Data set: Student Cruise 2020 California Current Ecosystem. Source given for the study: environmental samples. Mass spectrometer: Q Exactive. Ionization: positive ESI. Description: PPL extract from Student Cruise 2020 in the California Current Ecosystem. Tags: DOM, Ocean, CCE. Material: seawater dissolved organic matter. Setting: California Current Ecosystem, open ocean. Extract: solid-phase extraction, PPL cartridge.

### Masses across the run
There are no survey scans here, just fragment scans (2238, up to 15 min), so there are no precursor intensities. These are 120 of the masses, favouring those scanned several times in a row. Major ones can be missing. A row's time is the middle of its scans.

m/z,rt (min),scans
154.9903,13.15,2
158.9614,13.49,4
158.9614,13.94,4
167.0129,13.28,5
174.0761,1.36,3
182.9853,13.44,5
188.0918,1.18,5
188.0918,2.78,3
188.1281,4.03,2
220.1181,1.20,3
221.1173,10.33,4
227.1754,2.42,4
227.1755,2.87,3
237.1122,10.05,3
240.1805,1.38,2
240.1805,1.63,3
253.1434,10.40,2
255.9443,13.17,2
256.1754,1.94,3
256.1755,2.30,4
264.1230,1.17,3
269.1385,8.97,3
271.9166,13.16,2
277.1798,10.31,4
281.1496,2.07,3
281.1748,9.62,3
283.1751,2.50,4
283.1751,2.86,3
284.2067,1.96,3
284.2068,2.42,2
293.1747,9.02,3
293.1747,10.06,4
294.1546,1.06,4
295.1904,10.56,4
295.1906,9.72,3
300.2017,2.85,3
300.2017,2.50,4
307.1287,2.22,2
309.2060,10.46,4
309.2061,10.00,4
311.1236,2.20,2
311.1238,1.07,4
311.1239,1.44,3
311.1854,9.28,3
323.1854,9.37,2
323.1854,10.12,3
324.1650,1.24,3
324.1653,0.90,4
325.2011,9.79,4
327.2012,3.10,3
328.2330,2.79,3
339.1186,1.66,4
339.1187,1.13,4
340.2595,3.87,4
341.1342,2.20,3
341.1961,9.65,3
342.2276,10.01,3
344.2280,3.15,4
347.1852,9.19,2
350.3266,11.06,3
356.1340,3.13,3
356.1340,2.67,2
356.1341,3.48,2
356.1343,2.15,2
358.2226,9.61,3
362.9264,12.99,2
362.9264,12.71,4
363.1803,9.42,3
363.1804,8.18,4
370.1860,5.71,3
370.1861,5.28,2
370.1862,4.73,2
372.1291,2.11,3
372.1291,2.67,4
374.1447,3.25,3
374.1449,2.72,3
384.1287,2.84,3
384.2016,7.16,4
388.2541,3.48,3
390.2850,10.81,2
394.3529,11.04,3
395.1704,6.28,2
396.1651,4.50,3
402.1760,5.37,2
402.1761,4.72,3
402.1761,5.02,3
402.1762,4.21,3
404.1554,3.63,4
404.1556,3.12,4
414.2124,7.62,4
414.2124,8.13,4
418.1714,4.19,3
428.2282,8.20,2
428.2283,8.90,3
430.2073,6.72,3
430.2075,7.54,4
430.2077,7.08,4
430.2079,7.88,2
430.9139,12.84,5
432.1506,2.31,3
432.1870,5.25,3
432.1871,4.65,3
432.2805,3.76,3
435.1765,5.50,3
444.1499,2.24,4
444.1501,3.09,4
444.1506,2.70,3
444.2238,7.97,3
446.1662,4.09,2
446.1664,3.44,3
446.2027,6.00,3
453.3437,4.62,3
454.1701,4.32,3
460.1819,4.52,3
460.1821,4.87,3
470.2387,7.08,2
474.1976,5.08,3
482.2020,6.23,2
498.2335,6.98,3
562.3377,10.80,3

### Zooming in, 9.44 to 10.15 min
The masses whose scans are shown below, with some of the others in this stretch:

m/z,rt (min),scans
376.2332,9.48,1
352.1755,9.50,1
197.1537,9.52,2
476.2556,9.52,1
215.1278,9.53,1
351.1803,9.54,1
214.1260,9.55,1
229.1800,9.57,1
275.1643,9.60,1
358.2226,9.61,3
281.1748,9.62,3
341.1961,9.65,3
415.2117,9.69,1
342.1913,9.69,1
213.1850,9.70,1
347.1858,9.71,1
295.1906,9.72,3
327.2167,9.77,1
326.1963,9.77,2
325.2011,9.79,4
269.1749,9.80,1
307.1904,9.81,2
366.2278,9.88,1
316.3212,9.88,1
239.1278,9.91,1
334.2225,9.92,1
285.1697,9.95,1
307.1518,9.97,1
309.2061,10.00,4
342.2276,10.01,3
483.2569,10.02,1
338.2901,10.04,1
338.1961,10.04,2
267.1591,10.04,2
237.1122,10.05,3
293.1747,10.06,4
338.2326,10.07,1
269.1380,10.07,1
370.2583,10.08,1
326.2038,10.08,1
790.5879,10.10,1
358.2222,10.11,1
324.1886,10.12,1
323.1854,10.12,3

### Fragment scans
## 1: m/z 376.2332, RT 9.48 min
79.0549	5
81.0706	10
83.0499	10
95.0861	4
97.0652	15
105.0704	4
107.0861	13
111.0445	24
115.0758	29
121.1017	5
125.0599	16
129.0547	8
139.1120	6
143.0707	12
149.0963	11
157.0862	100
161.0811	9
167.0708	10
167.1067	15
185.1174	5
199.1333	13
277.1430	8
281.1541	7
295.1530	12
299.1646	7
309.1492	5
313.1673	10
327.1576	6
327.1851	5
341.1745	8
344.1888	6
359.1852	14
C18H34NO7+; most likely C18H30O7 as [M+NH4]+. No structure assigned.

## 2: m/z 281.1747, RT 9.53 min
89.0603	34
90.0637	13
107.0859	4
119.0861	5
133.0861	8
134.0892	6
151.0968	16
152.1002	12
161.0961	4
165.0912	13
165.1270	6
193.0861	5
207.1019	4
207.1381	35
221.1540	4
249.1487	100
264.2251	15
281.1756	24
C16H25O4+; most likely C16H24O4 as [M+H]+. No structure assigned.

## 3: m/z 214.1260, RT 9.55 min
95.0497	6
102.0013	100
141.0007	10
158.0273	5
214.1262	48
[M+H]+ of C11H19NOS: Octhilinone, CCCCCCCCn1sccc1=O.
Structure candidates for C11H19NOS [M+H]+, most likely first:
- Octhilinone, CCCCCCCCn1sccc1=O, p=93%
- none of these, p=7%

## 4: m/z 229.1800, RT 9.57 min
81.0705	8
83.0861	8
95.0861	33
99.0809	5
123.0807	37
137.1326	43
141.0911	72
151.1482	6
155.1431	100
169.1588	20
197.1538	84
C13H25O3+; most likely C13H24O3 as [M+H]+. No structure assigned.

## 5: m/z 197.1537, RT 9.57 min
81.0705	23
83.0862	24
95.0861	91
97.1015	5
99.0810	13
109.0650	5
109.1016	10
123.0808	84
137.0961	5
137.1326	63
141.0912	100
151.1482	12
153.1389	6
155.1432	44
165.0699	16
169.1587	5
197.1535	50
The ion is C12H21O2+.

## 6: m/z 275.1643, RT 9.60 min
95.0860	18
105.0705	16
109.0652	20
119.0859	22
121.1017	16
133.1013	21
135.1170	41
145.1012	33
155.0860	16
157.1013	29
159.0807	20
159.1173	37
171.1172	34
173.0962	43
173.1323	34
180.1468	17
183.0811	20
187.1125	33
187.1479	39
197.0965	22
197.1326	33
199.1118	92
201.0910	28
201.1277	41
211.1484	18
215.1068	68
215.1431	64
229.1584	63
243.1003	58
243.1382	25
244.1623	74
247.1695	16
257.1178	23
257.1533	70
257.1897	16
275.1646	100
The ion is C17H23O3+.

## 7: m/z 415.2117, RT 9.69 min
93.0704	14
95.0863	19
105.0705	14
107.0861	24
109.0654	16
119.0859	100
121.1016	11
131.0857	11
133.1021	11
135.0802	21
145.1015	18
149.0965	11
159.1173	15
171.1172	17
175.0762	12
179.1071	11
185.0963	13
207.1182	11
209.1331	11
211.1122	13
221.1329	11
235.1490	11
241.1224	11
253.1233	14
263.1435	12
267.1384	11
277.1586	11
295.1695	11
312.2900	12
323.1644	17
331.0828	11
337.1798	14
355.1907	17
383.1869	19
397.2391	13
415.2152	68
The ion is C24H31O6+.

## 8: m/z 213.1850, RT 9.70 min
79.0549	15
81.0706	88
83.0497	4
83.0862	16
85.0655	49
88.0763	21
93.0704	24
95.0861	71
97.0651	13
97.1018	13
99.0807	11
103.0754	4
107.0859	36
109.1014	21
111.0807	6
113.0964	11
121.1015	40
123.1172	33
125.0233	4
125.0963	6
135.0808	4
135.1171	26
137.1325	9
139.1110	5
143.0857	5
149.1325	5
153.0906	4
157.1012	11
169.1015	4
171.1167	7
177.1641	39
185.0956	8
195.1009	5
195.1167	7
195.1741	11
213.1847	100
C13H25O2+; most likely C13H24O2 as [M+H]+. No structure assigned.

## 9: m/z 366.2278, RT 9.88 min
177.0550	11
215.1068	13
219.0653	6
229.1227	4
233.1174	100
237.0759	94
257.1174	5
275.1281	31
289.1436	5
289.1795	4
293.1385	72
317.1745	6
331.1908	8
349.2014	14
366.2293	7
C20H32NO5+; most likely C20H28O5 as [M+NH4]+. No structure assigned.

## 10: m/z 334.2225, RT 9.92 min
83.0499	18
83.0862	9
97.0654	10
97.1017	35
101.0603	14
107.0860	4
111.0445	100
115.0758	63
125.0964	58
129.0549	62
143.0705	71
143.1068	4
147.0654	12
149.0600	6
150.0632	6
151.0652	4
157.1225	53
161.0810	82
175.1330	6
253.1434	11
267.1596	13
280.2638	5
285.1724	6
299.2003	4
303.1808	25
C16H32NO6+; most likely C16H28O6 as [M+NH4]+. No structure assigned. Likely class: Fatty Acyls.

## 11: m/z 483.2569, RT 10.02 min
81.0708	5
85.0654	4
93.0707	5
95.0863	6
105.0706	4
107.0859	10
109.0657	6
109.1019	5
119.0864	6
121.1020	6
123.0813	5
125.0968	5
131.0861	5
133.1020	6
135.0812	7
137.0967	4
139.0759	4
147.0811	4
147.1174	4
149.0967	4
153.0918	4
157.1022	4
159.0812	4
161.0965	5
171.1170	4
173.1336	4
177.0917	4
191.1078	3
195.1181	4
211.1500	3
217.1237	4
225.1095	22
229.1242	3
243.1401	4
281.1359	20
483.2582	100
The ion is C23H40NaO9+. Another ion of the same compound would help confirm this.

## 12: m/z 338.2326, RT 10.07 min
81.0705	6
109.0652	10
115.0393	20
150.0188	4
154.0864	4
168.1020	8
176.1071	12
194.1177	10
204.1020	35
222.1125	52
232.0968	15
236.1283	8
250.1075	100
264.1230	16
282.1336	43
Tentative composition C19H32NO4+. This spectrum alone may not be enough to confirm it. Some main peaks are unassigned, so the spectrum may be mixed.

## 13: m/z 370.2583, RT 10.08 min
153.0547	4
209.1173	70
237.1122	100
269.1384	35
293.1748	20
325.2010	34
Tentative composition C20H36NO5+.

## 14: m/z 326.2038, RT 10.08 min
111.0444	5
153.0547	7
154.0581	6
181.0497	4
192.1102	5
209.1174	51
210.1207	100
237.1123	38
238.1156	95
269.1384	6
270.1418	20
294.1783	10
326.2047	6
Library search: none. No confident formula. Losses from the precursor: C4H8 to 270.1418. Low-mass fragments fit 111.0444 C6H7O2+.

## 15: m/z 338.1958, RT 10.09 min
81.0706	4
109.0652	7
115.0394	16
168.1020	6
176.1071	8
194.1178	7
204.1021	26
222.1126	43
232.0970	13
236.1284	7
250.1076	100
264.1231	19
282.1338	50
C18H28NO5+; most likely C18H27NO5 as [M+H]+. No structure assigned.

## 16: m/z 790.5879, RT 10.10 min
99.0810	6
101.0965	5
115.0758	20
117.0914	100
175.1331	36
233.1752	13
Likely CC(O)COC(C)COC(C)COC(C)COC(C)COC(C)COC(C)COC(C)COC(C)COC(C)COC(C)COC(C)COC(C)CO (C39H80O14, [M+NH4]+). Likely class: Organooxygen compounds.
Structure candidates for C39H80O14 [M+NH4]+, most likely first:
- CC(O)COC(C)COC(C)COC(C)COC(C)COC(C)COC(C)COC(C)COC(C)COC(C)COC(C)COC(C)COC(C)CO, p=76%
- none of these, p=24%

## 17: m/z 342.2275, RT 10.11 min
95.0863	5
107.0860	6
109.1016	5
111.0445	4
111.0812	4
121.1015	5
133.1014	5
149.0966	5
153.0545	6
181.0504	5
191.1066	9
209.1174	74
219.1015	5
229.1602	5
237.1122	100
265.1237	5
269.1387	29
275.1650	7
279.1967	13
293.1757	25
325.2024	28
C18H32NO5+; most likely C18H28O5 as [M+NH4]+. No structure assigned.

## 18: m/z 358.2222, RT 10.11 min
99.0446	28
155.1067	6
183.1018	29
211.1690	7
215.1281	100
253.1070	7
C18H32NO6+; most likely C18H28O6 as [M+NH4]+. No structure assigned. This scan alone may not settle the call.

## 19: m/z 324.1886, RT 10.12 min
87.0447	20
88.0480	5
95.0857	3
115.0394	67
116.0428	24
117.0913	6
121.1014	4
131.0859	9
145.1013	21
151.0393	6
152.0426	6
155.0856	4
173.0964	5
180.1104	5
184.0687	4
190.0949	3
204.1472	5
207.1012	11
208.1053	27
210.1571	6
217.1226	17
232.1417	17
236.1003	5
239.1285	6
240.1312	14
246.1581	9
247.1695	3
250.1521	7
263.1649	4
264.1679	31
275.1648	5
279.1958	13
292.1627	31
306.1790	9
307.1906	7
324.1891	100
Tentative composition C18H27O5+. The selected precursor is its M+1 isotope peak.

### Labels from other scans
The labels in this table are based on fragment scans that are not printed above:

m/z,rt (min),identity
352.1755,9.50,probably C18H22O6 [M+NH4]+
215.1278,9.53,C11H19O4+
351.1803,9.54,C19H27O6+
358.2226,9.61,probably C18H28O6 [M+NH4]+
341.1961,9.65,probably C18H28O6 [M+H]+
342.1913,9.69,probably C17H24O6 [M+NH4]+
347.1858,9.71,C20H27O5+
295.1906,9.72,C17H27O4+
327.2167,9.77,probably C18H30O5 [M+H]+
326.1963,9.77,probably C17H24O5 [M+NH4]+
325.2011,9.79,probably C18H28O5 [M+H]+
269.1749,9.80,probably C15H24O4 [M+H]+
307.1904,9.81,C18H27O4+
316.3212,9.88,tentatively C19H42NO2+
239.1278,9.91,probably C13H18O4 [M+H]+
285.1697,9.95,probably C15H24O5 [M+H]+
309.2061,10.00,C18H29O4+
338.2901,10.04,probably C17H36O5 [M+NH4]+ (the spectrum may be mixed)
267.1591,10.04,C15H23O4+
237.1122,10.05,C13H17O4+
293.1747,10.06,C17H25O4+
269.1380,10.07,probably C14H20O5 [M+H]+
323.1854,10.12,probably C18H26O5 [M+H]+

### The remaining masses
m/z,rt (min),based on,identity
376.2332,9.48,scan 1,probably C18H30O7 [M+NH4]+
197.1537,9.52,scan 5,C12H21O2+
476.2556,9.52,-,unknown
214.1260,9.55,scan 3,"Octhilinone, C11H19NOS [M+H]+, usually a lab contaminant"
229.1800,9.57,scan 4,probably C13H24O3 [M+H]+
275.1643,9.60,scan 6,C17H23O3+
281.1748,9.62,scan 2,probably C16H24O4 [M+H]+
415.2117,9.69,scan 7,C24H31O6+
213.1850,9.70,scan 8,probably C13H24O2 [M+H]+
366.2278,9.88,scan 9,probably C20H28O5 [M+NH4]+
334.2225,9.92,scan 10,probably C16H28O6 [M+NH4]+
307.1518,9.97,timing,probably [M+Na]+ of the molecule that gives 285.1697 (C15H24O5)
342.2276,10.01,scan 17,probably C18H28O5 [M+NH4]+
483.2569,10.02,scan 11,probably C23H40NaO9+
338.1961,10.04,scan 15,probably C18H27NO5 [M+H]+
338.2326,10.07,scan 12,tentatively C19H32NO4+ (the spectrum may be mixed)
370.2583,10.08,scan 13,tentatively C20H36NO5+
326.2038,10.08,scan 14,unknown
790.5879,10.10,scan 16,"likely CC(O)COC(C)COC(C)COC(C)COC(C)COC(C)COC(C)COC(C)COC(C)COC(C)COC(C)COC(C)COC(C)CO, C39H80O14 [M+NH4]+, usually a lab contaminant"
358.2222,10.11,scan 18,probably C18H28O6 [M+NH4]+
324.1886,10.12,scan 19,perhaps an isotope peak of C18H27O5+

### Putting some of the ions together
- At 9.95 min, 2 masses probably come from one molecule, C15H24O5: 285.1697 [M+H]+ and 307.1518 [M+Na]+.